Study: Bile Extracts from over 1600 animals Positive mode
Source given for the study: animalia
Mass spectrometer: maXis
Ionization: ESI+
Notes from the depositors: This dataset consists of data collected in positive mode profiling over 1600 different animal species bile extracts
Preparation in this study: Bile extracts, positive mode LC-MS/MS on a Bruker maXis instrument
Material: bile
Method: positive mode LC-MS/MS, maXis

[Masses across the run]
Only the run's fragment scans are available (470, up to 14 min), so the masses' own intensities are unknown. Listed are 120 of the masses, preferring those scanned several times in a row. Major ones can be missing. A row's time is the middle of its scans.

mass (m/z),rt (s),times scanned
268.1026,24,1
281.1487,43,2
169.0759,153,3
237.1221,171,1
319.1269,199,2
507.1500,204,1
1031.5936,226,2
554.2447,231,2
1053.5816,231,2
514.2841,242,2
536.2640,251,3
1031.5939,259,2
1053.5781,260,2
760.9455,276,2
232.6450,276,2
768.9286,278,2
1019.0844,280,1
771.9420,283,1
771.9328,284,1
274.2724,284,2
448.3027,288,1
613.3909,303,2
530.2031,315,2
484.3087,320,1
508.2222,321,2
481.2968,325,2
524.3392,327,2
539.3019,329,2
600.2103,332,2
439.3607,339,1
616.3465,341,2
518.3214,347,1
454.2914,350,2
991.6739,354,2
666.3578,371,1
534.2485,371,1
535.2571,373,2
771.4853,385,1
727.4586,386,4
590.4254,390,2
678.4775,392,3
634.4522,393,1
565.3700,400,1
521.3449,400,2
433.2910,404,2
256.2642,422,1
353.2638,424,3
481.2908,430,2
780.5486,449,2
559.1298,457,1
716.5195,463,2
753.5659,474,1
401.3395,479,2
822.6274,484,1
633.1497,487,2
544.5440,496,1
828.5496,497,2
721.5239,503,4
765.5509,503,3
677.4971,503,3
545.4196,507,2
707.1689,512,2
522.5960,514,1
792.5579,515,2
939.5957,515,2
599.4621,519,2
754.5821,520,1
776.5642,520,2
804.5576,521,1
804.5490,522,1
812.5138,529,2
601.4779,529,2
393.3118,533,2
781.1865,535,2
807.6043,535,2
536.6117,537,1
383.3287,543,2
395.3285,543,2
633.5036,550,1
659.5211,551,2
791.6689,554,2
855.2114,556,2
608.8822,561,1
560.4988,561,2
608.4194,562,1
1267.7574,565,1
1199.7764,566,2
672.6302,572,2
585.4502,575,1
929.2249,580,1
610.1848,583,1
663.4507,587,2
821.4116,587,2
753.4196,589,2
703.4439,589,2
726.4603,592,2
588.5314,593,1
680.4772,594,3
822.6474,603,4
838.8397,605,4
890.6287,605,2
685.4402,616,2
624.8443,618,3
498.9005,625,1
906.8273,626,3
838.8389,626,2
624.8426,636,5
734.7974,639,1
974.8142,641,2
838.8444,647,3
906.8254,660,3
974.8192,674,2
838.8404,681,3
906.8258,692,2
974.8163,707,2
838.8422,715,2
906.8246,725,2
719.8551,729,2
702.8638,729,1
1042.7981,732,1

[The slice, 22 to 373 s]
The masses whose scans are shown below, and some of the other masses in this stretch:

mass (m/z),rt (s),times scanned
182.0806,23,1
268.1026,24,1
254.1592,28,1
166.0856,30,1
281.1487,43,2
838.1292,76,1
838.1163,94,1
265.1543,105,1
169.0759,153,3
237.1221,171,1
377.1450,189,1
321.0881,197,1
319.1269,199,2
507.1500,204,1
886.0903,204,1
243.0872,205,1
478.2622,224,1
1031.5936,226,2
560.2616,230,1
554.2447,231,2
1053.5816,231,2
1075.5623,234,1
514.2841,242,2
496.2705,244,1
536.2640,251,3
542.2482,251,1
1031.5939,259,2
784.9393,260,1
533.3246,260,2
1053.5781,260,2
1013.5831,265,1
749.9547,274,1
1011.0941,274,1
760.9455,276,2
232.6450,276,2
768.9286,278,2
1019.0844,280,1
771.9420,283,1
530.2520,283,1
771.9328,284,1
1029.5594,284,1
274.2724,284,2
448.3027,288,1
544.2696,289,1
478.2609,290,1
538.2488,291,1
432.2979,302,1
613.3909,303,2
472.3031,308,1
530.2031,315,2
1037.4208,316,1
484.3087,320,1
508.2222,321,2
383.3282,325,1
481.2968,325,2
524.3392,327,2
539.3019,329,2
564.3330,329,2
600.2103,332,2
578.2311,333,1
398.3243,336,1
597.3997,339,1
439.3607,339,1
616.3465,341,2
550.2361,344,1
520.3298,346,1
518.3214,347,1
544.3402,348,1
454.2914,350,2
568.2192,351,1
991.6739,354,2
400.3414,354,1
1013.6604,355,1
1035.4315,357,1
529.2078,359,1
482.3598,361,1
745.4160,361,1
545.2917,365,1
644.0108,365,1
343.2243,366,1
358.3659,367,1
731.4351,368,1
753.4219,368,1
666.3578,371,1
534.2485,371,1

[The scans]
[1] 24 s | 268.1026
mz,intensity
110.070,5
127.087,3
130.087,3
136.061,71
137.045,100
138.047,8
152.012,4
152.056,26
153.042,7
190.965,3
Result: [M+H]+ of C10H13N5O4; best candidate, uncertain: Adenosine, Nc1ncnc2c1ncn2C1OC(CO)C(O)C1O. Class: Purine nucleosides.
Fragment ions: m/z 110.070 C5H8N3+; m/z 137.045 C5H5N4O+; m/z 152.056 C5H6N5O+
Possible structures for C10H13N5O4 [M+H]+ (probability): Adenosine, Nc1ncnc2c1ncn2C1OC(CO)C(O)C1O (0.64); 2'-Deoxyguanosine, N=c1nc(O)c2ncn(C3CC(O)C(CO)O3)c2[nH]1 (0.03); none of these (0.33)

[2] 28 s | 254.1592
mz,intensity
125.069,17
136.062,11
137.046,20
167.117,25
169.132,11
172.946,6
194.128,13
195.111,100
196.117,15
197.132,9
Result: [M+H]+ of C11H19N5O2; a weak lead is Verpacamide A, NC(N)=NCCCC1NC(=O)C2CCCN2C1=O or something close to it. This scan alone may not settle the call.
Fragment ions: m/z 136.062 C5H6N5+; m/z 137.046 C5H5N4O+; m/z 167.117 C9H15N2O+ loss of C2H5N3O; m/z 194.128 C10H16N3O+ loss of CH4N2O; m/z 195.111 C10H15N2O2+ loss of CH5N3

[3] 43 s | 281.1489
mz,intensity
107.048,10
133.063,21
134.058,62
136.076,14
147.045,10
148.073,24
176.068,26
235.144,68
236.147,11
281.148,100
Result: Ion formula probably C14H21N2O4+.
Fragment ions: m/z 107.048 C7H7O+; m/z 133.063 C9H9O+; m/z 136.076 C8H10NO+; m/z 147.045 C9H7O2+; m/z 235.144 C13H19N2O2+ loss of CH2O2; m/z 281.148 C14H21N2O4+ precursor
Possible structures for C14H20N2O4 [M+H]+ (probability): CCC(C)C(N=Cc1c(CO)cnc(C)c1O)C(=O)O (0.17); Val-Tyr, CC(C)C(N)C(=O)NC(Cc1ccc(O)cc1)C(=O)O (0.03); none of these (0.80)

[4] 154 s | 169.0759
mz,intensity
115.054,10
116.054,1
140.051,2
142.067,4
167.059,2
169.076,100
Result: [M+H]+ of C11H8N2; best candidate, uncertain: Norharman, c1ccc2c(c1)[nH]c1cnccc12.
Fragment ions: m/z 115.054 C9H7+ loss of C2H2N2; m/z 169.076 C11H9N2+ precursor
Possible structures for C11H8N2 [M+H]+ (probability): Norharman, c1ccc2c(c1)[nH]c1cnccc12 (0.52); 5-Carboline, c1ccc2c(c1)[nH]c1ccncc12 (0.04); none of these (0.44)

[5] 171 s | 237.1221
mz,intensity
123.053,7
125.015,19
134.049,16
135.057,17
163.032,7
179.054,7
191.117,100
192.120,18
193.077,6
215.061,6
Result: Ion C12H17N2O3+, likely [M+H]+ of C12H16N2O3; structure open. This scan alone may not settle the call.
Fragment ions: m/z 191.117 C11H15N2O+ loss of CH2O2
Possible structures for C12H16N2O3 [M+H]+ (probability): 4-methyl-2-(pyridine-3-carbonylamino)pentanoic acid, CC(C)CC(NC(=O)c1cccnc1)C(=O)O (0.31); none of these (0.69)

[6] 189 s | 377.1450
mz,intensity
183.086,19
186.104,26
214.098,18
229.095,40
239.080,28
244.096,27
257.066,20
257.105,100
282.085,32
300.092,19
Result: [M+H]+ of C17H20N4O6; best candidate, uncertain: Riboflavin, Cc1cc2nc3c(=O)[nH]c(=O)nc-3n(CC(O)C(O)C(O)CO)c2cc1C. This scan alone may not settle the call.
Fragment ions: m/z 214.098 C12H12N3O+; m/z 229.095 C13H13N2O2+; m/z 239.080 C14H11N2O2+; m/z 244.096 C14H14NO3+; m/z 257.066 C12H9N4O3+
Possible structures for C17H20N4O6 [M+H]+ (probability): Riboflavin, Cc1cc2nc3c(=O)[nH]c(=O)nc-3n(CC(O)C(O)C(O)CO)c2cc1C (0.52); Cc1ccc2c(nc3c(=O)[nH]c(=O)nc-3n2CC(O)C(O)C(O)CO)c1C (0.07); C=c1nc2c(c(=O)[nH]1)=Nc1cc(C)c(O)cc1N2CC(O)C(O)C(O)CO (0.04); none of these (0.37)

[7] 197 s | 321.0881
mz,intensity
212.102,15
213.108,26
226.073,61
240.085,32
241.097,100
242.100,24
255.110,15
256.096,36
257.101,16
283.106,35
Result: Ion formula probably C15H14FN2O5+. This scan alone may not settle the call.
Fragment ions: m/z 256.096 C15H14NO3+ loss of FNO2
Possible structures for C15H13FN2O5 [M+H]+ (probability): O=C(O)CNc1cc2c(cc1F)c(=O)c(C(=O)O)cn2C1CC1 (0.38); none of these (0.62)

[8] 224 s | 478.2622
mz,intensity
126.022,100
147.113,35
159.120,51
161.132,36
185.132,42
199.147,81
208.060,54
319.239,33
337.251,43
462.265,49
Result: [M+H-2H2O]+ of C26H43NO7S; a weak lead is CC(CCC(=O)NCCS(=O)(=O)O)C1CCC2C3C(O)CC4CC(=O)CCC4(C)C3CC(O)C12C or something close to it.
Fragment ions: m/z 126.022 C2H8NO3S+; m/z 159.120 C9H19S+; m/z 161.132 C12H17+; m/z 185.132 C14H17+; m/z 199.147 C15H19+; m/z 208.060 C10H10NO4+; m/z 319.239 C24H31+; m/z 337.251 C24H33O+

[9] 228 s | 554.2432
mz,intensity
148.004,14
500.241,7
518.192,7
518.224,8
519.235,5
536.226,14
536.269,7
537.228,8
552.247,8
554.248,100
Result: Losses from the precursor: 2 H2O to 518.224. Formula: undetermined. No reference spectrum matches.

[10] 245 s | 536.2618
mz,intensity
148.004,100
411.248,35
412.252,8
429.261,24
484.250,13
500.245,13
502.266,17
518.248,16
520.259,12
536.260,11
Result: Ion C26H43NNaO7S+, likely [M+Na]+ of C26H43NO7S; structure open.
Fragment ions: m/z 411.248 C24H36NaO4+; m/z 536.260 C26H43NNaO7S+ precursor
Possible structures for C26H43NO7S [M+Na]+ (probability): 7-oxo-taurodeoxycholate, CC(CCC(=O)NCCS(=O)(=O)O)C1CCC2C3C(=O)CC4CC(O)CCC4(C)C3CC(O)C12C (0.15); none of these (0.85)

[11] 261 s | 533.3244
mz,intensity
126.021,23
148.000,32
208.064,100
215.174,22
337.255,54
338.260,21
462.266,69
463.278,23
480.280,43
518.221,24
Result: Ion C26H49N2O7S+, likely [M+NH4]+ of C26H45NO7S; structure open. Class: Steroids and steroid derivatives.
Fragment ions: m/z 126.021 C2H8NO3S+; m/z 208.064 C7H14NO4S+; m/z 215.174 C11H23N2O2+; m/z 462.266 C26H40NO4S+; m/z 480.280 C26H42NO5S+ loss of 2 H2O + NH3
Possible structures for C26H45NO7S [M+NH4]+ (probability): CC(CCC(=O)NCCS(=O)(=O)O)C1C(O)CC2C3C(O)CC4CC(O)CCC4(C)C3CCC21C (0.26); CC(CCC(=O)NCCS(=O)(=O)O)C1CCC2C3(O)CCC4CC(O)CCC4(C)C3CC(O)C12C (0.13); none of these (0.61)

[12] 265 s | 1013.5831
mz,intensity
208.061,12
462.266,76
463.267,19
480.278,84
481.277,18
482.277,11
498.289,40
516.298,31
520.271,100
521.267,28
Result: Ion formula probably C52H89N2O13S2+. This ion alone may not settle the call.
Fragment ions: m/z 208.061 C10H10NO4+

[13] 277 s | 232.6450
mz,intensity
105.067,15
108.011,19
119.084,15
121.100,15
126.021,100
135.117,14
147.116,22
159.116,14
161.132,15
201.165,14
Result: Formula: undetermined. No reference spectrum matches.

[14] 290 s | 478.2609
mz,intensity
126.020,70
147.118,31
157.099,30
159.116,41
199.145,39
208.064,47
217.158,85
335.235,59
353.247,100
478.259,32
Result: Ion C26H40NO5S+, likely [M+H]+ of C26H39NO5S; structure open.
Fragment ions: m/z 126.020 C2H8NO3S+; m/z 157.099 C12H13+; m/z 159.116 C12H15+; m/z 208.064 C7H14NO4S+; m/z 217.158 C15H21O+; m/z 335.235 C24H31O+; m/z 353.247 C24H33O2+; m/z 478.259 C26H40NO5S+ precursor
Possible structures (probability): CC(CCC(=O)NCCS(=O)(=O)O)C1CCC2C3C=CC4=CC(=O)CCC4(C)C3CCC12C as [M+H]+ (in silico) (0.17); CC(CCC(=O)NCCS(=O)(=O)O)C1CCC2C3C(O)CC4=CC(=O)CCC4(C)C3CCC12C as [M+H-H2O]+ (0.06); none of these (0.77)

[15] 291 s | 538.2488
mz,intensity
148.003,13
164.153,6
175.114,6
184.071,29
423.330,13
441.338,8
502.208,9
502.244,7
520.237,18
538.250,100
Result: Losses from the precursor: H2O to 520.237. Formula: undetermined. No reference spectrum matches.

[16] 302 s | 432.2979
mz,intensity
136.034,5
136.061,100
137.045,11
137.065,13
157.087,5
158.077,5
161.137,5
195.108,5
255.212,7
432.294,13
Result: Ion C23H38N5O3+, likely [M+H]+ of C23H37N5O3; structure open.
Fragment ions: m/z 136.061 C5H6N5+; m/z 137.045 C5H5N4O+; m/z 157.087 C8H13O3+; m/z 255.212 C19H27+; m/z 432.294 C23H38N5O3+ precursor
Possible structures for C23H37N5O3 [M+H]+ (probability): O=C(O)CCCCCCCCCCCCCCCCC(=O)Nc1ncnc2nc[nH]c12 (in silico) (0.15); none of these (0.85)

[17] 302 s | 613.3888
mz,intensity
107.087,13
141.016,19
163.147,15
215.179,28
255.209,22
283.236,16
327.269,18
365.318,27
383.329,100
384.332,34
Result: Ion formula probably C33H57O10+.
Fragment ions: m/z 163.147 C12H19+; m/z 215.179 C16H23+; m/z 255.209 C19H27+; m/z 327.269 C23H35O+; m/z 383.329 C27H43O+

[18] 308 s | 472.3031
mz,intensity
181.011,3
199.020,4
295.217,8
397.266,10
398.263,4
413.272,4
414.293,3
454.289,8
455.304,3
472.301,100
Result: Ion formula probably C26H43NNaO5+.

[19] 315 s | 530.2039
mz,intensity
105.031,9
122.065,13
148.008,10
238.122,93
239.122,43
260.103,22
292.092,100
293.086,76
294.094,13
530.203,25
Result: [M+Na]+ of C31H29N3O4; a weak lead is O=C(NC(COC(=O)C(Cc1ccccc1)NC(=O)c1cccnc1)Cc1ccccc1)c1ccccc1 or something close to it. Class: Carboxylic acids and derivatives.
Fragment ions: m/z 105.031 C5H6NaO+; m/z 238.122 C16H16NO+; m/z 292.092 C16H15NNaO3+; m/z 530.203 C31H29N3NaO4+ precursor
Possible structures for C31H29N3O4 [M+Na]+ (probability): O=C(NC(COC(=O)C(Cc1ccccc1)NC(=O)c1cccnc1)Cc1ccccc1)c1ccccc1 (0.40); O=C(NC(COC(=O)C(Cc1ccccc1)NC(=O)c1ccncc1)Cc1ccccc1)c1ccccc1 (0.25); none of these (0.35)

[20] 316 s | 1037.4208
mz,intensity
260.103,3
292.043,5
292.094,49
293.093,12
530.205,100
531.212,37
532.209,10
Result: Appears at about the same time as scan 19, and together they fit one molecule, C31H29N3O4, as [M+Na]+ there and [2M+Na]+ here. So this ion is probably C62H58N6NaO8+.

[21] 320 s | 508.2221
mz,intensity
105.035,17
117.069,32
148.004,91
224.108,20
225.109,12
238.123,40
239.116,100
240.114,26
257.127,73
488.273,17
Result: Ion C31H30N3O4+, likely [M+H]+ of C31H29N3O4; structure open.
Fragment ions: m/z 117.069 C9H9+; m/z 224.108 C15H14NO+; m/z 238.123 C16H16NO+; m/z 239.116 C15H15N2O+; m/z 257.127 C15H17N2O2+
Possible structures for C31H29N3O4 [M+H]+ (probability): O=C(NC(COC(=O)C(Cc1ccccc1)NC(=O)c1cccnc1)Cc1ccccc1)c1ccccc1 (0.20); O=C(NC(COC(=O)C(Cc1ccccc1)NC(=O)c1ccncc1)Cc1ccccc1)c1ccccc1 (0.14); none of these (0.66)

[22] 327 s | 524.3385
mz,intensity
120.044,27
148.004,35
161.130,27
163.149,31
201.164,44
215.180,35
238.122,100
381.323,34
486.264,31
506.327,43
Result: Ion formula probably C29H50NO5S+.
Fragment ions: m/z 120.044 C7H6NO+; m/z 201.164 C15H21+; m/z 215.180 C16H23+; m/z 238.122 C16H16NO+; m/z 506.327 C29H48NO4S+ loss of H2O

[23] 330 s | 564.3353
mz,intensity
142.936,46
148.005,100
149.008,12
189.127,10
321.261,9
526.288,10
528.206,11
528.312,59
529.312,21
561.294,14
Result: Ion formula probably C29H51NNaO6S+.
Fragment ions: m/z 189.127 C13H17O+

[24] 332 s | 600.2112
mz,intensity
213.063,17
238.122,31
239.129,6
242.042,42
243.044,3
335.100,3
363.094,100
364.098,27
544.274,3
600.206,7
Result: Ion C34H31N3NaO6+, likely [M+Na]+ of C34H31N3O6; structure open. This ion alone may not settle the call.
Fragment ions: m/z 213.063 C10H10N2NaO2+; m/z 238.122 C16H16NO+; m/z 600.206 C34H31N3NaO6+ precursor

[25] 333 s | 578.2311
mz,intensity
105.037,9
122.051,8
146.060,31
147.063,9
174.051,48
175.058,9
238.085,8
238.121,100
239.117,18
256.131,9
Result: Elutes with scan 24, and together they fit one molecule, C34H31N3O6, as [M+Na]+ there and [M+H]+ here. So this ion is probably C34H32N3O6+.
Fragment ions: m/z 146.060 C9H8NO+; m/z 174.051 C5H8N3O4+; m/z 238.085 C15H12NO2+; m/z 238.121 C16H16NO+; m/z 239.117 C15H15N2O+

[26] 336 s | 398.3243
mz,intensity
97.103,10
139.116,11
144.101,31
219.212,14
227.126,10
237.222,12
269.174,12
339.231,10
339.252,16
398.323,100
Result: Ion formula probably C23H44NO4+.

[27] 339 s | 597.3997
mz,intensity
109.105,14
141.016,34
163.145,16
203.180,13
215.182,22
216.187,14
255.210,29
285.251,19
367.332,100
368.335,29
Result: Ion formula probably C33H57O9+. This ion alone may not settle the call. Much of the strong signal is not assigned to this ion.

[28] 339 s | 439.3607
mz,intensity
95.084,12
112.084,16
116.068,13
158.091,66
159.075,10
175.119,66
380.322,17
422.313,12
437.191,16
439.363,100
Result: Tentatively the lipid FA 18:1 amide of arginine (C24H46N4O3, [M+H]+).
Fragment ions: m/z 95.084 C7H11+; m/z 158.091 C6H12N3O2+; m/z 175.119 C6H15N4O2+; m/z 439.363 C24H47N4O3+ precursor

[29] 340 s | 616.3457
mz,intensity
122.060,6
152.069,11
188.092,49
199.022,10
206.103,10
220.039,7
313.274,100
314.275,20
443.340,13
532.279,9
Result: Ion formula probably C27H55NO12P+.
Fragment ions: m/z 122.060 C7H8NO+; m/z 188.092 C8H14NO4+; m/z 199.022 C8H7O6+; m/z 206.103 C8H16NO5+; m/z 313.274 C19H37O3+; m/z 443.340 C25H47O6+
Possible structures for C27H54NO12P [M+H]+ (probability): CCCCCCCCCCCCCCCC(=O)OCC(O)COP(=O)(O)OCCNCC1(O)OCC(O)C(O)C1O (0.16); CCCCCCCCCCCCCCCC(=O)OC(CO)COP(=O)(O)OCCNCC1(O)OCC(O)C(O)C1O (0.11); none of these (0.73)

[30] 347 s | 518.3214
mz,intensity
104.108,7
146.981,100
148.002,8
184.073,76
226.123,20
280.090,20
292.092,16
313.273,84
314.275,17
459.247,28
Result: Tentatively the lipid LPC 16:0 (C24H50NO7P, [M+Na]+).
Fragment ions: m/z 104.108 C5H14NO+; m/z 146.981 C2H5NaO4P+; m/z 226.123 C15H16NO+; m/z 292.092 C9H20NNaO6P+; m/z 313.273 C19H37O3+; m/z 459.247 C21H41NaO7P+ loss of C3H9N

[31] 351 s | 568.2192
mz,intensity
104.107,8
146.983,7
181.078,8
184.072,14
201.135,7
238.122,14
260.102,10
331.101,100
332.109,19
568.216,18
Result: Ion C34H31N3NaO4+, likely [M+Na]+ of C34H31N3O4; structure open. This ion alone may not settle the call.
Fragment ions: m/z 104.107 C5H14NO+; m/z 201.135 C11H18N2Na+; m/z 238.122 C16H16NO+; m/z 332.109 C24H14NO+; m/z 568.216 C34H31N3NaO4+ precursor

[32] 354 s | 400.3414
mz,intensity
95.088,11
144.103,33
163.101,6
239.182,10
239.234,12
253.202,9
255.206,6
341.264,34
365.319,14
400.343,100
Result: The ion is C23H46NO4+.

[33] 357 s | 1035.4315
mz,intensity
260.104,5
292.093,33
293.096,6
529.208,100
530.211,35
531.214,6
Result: The ion is C64H60N4NaO8+. Much of the strong signal is not assigned to this ion.

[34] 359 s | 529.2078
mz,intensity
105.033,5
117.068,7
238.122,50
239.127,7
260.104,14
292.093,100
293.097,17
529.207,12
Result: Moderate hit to Asperphenamate, c1ccccc1CC(COC(=O)C(Cc1ccccc1)NC(=O)c1ccccc1)NC(=O)c1ccccc1; C32H30N2O4 as [M+Na]+. The formula is firmer than the structure.
Fragment ions: m/z 105.033 C7H5O+; m/z 238.122 C16H16NO+; m/z 260.104 C16H15NNaO+; m/z 292.093 C16H15NNaO3+; m/z 529.207 C32H30N2NaO4+ precursor

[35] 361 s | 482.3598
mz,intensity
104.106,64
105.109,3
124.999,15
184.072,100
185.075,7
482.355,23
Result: Likely the lipid LPC O-16:0 (C24H52NO6P, [M+H]+).
Fragment ions: m/z 104.106 C5H14NO+; m/z 124.999 C2H6O4P+; m/z 184.072 C5H15NO4P+; m/z 482.355 C24H53NO6P+ precursor

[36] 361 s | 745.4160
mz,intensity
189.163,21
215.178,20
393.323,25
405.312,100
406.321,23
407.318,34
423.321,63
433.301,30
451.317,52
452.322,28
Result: Ion formula probably C41H61O12+.
Fragment ions: m/z 189.163 C14H21+; m/z 215.178 C16H23+; m/z 393.323 C21H45O6+; m/z 405.312 C29H41O+; m/z 407.318 C25H43O4+; m/z 451.317 C30H43O3+

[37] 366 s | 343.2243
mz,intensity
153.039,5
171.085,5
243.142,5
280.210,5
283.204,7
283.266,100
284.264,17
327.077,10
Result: Ion formula probably C20H32NaO3+. This scan alone may not settle the call. Much of the strong signal is not assigned to this ion.

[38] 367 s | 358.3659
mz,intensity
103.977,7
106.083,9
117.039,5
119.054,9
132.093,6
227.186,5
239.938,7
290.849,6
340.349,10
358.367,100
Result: The ion is C22H48NO2+. This scan alone may not settle the call.

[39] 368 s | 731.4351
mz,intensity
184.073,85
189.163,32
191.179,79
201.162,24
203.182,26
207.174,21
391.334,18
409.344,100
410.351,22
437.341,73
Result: Formula: undetermined. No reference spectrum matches.

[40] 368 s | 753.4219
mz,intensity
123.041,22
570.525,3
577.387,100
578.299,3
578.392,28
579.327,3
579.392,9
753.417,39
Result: Ion formula probably C41H62NaO11+. This ion alone may not settle the call.
Fragment ions: m/z 123.041 C5H8NaO2+; m/z 579.392 C33H55O8+; m/z 753.417 C41H62NaO11+ precursor

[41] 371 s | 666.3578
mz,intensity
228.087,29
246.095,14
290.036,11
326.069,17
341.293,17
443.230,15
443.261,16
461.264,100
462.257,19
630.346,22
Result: Ion formula probably C29H58NNaO12P+. This scan alone may not settle the call.
Fragment ions: m/z 228.087 C10H14NO5+

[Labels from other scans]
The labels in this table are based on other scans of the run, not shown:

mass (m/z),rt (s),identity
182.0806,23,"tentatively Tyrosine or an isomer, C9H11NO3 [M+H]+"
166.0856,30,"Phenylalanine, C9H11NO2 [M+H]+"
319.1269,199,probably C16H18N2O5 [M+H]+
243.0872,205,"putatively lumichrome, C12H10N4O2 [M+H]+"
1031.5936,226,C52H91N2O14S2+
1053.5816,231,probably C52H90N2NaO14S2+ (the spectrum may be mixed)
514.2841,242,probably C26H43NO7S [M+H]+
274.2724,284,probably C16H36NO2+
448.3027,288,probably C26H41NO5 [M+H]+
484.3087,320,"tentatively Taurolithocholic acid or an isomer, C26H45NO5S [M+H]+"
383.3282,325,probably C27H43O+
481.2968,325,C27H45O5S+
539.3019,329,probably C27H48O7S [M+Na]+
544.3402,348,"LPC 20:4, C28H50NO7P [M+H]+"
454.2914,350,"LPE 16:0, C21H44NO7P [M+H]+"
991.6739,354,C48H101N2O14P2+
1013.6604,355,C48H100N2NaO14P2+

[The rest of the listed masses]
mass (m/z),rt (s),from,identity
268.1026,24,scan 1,"tentatively Adenosine, C10H13N5O4 [M+H]+"
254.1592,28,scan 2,"tentatively Verpacamide A or an isomer, C11H19N5O2 [M+H]+"
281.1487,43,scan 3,tentatively C14H21N2O4+
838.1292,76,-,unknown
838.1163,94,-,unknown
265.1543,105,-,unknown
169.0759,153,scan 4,"tentatively Norharman, C11H8N2 [M+H]+"
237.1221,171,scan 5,probably C12H16N2O3 [M+H]+
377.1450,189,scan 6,"tentatively Riboflavin, C17H20N4O6 [M+H]+"
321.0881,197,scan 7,tentatively C15H14FN2O5+
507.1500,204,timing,probably [2M+Na]+ of the molecule that gives 243.0872 (putatively lumichrome)
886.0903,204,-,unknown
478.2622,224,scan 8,"tentatively CC(CCC(=O)NCCS(=O)(=O)O)C1CCC2C3C(O)CC4CC(=O)CCC4(C)C3CC(O)C12C or an isomer, C26H43NO7S [M+H-2H2O]+"
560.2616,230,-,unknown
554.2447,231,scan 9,unknown
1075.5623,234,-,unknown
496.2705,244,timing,probably [M+H-H2O]+ of the molecule that gives 514.2841 (C26H43NO7S)
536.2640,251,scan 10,probably C26H43NO7S [M+Na]+
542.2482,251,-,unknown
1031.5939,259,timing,probably [2M+H]+ of the molecule that gives 533.3246 (C26H45NO7S)
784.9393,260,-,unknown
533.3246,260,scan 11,probably C26H45NO7S [M+NH4]+
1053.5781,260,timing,probably [2M+Na]+ of the molecule that gives 533.3246 (C26H45NO7S)
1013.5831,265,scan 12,tentatively C52H89N2O13S2+
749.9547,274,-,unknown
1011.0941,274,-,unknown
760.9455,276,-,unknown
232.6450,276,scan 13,unknown
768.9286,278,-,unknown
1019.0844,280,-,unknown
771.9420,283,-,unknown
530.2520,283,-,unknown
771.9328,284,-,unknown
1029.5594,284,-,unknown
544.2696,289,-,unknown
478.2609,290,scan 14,probably C26H39NO5S [M+H]+
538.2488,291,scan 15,unknown
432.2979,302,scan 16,probably C23H37N5O3 [M+H]+
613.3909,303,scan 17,tentatively C33H57O10+
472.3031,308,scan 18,tentatively C26H43NNaO5+
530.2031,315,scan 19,"tentatively O=C(NC(COC(=O)C(Cc1ccccc1)NC(=O)c1cccnc1)Cc1ccccc1)c1ccccc1 or an isomer, C31H29N3O4 [M+Na]+"
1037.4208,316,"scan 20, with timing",probably [2M+Na]+ of the molecule that gives 530.2031 (C31H29N3O4)
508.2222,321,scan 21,probably C31H29N3O4 [M+H]+
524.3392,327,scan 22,tentatively C29H50NO5S+
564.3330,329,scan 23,tentatively C29H51NNaO6S+
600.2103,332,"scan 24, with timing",probably [M+Na]+ of the molecule that gives 578.2311 (C34H31N3O6)
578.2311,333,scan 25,probably C34H31N3O6 [M+H]+
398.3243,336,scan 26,tentatively C23H44NO4+
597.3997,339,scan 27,tentatively C33H57O9+ (the spectrum may be mixed)
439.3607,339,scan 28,"tentatively FA 18:1 amide of arginine, C24H46N4O3 [M+H]+"
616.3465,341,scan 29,tentatively C27H55NO12P+
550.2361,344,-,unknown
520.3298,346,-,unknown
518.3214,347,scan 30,"tentatively LPC 16:0, C24H50NO7P [M+Na]+"
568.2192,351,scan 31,probably C34H31N3O4 [M+Na]+
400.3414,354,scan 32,probably C23H46NO4+
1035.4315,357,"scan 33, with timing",probably [2M+Na]+ of the molecule that gives 529.2078 (tentatively Asperphenamate or an isomer)
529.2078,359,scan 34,"tentatively Asperphenamate or an isomer, C32H30N2O4 [M+Na]+"
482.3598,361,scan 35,"likely LPC O-16:0, C24H52NO6P [M+H]+"
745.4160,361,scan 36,tentatively C41H61O12+
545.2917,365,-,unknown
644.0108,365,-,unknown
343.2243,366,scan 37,tentatively C20H32NaO3+ (the spectrum may be mixed)
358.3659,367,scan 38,probably C22H48NO2+
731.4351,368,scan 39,unknown
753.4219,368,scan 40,tentatively C41H62NaO11+
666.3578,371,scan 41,tentatively C29H58NNaO12P+
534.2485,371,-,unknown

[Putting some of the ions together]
- At 205 s, 2 masses probably come from one molecule, putatively lumichrome (C12H10N4O2): 243.0872 [M+H]+ and 507.1500 [2M+Na]+.
- At 242 s, 2 masses probably come from one molecule, C26H43NO7S: 514.2841 [M+H]+ and 496.2705 [M+H-H2O]+.
- At 260 s, 3 masses probably come from one molecule, C26H45NO7S: 533.3246 [M+NH4]+, 1031.5939 [2M+H]+ and 1053.5781 [2M+Na]+.
- At 315 s, 2 masses probably come from one molecule, tentatively O=C(NC(COC(=O)C(Cc1ccccc1)NC(=O)c1cccnc1)Cc1ccccc1)c1ccccc1 or an isomer (C31H29N3O4): 530.2031 [M+Na]+ and 1037.4208 [2M+Na]+.
- At 333 s, 2 masses probably come from one molecule, C34H31N3O6: 578.2311 [M+H]+ and 600.2103 [M+Na]+.
- At 359 s, 2 masses probably come from one molecule, tentatively Asperphenamate or an isomer (C32H30N2O4): 529.2078 [M+Na]+ and 1035.4315 [2M+Na]+.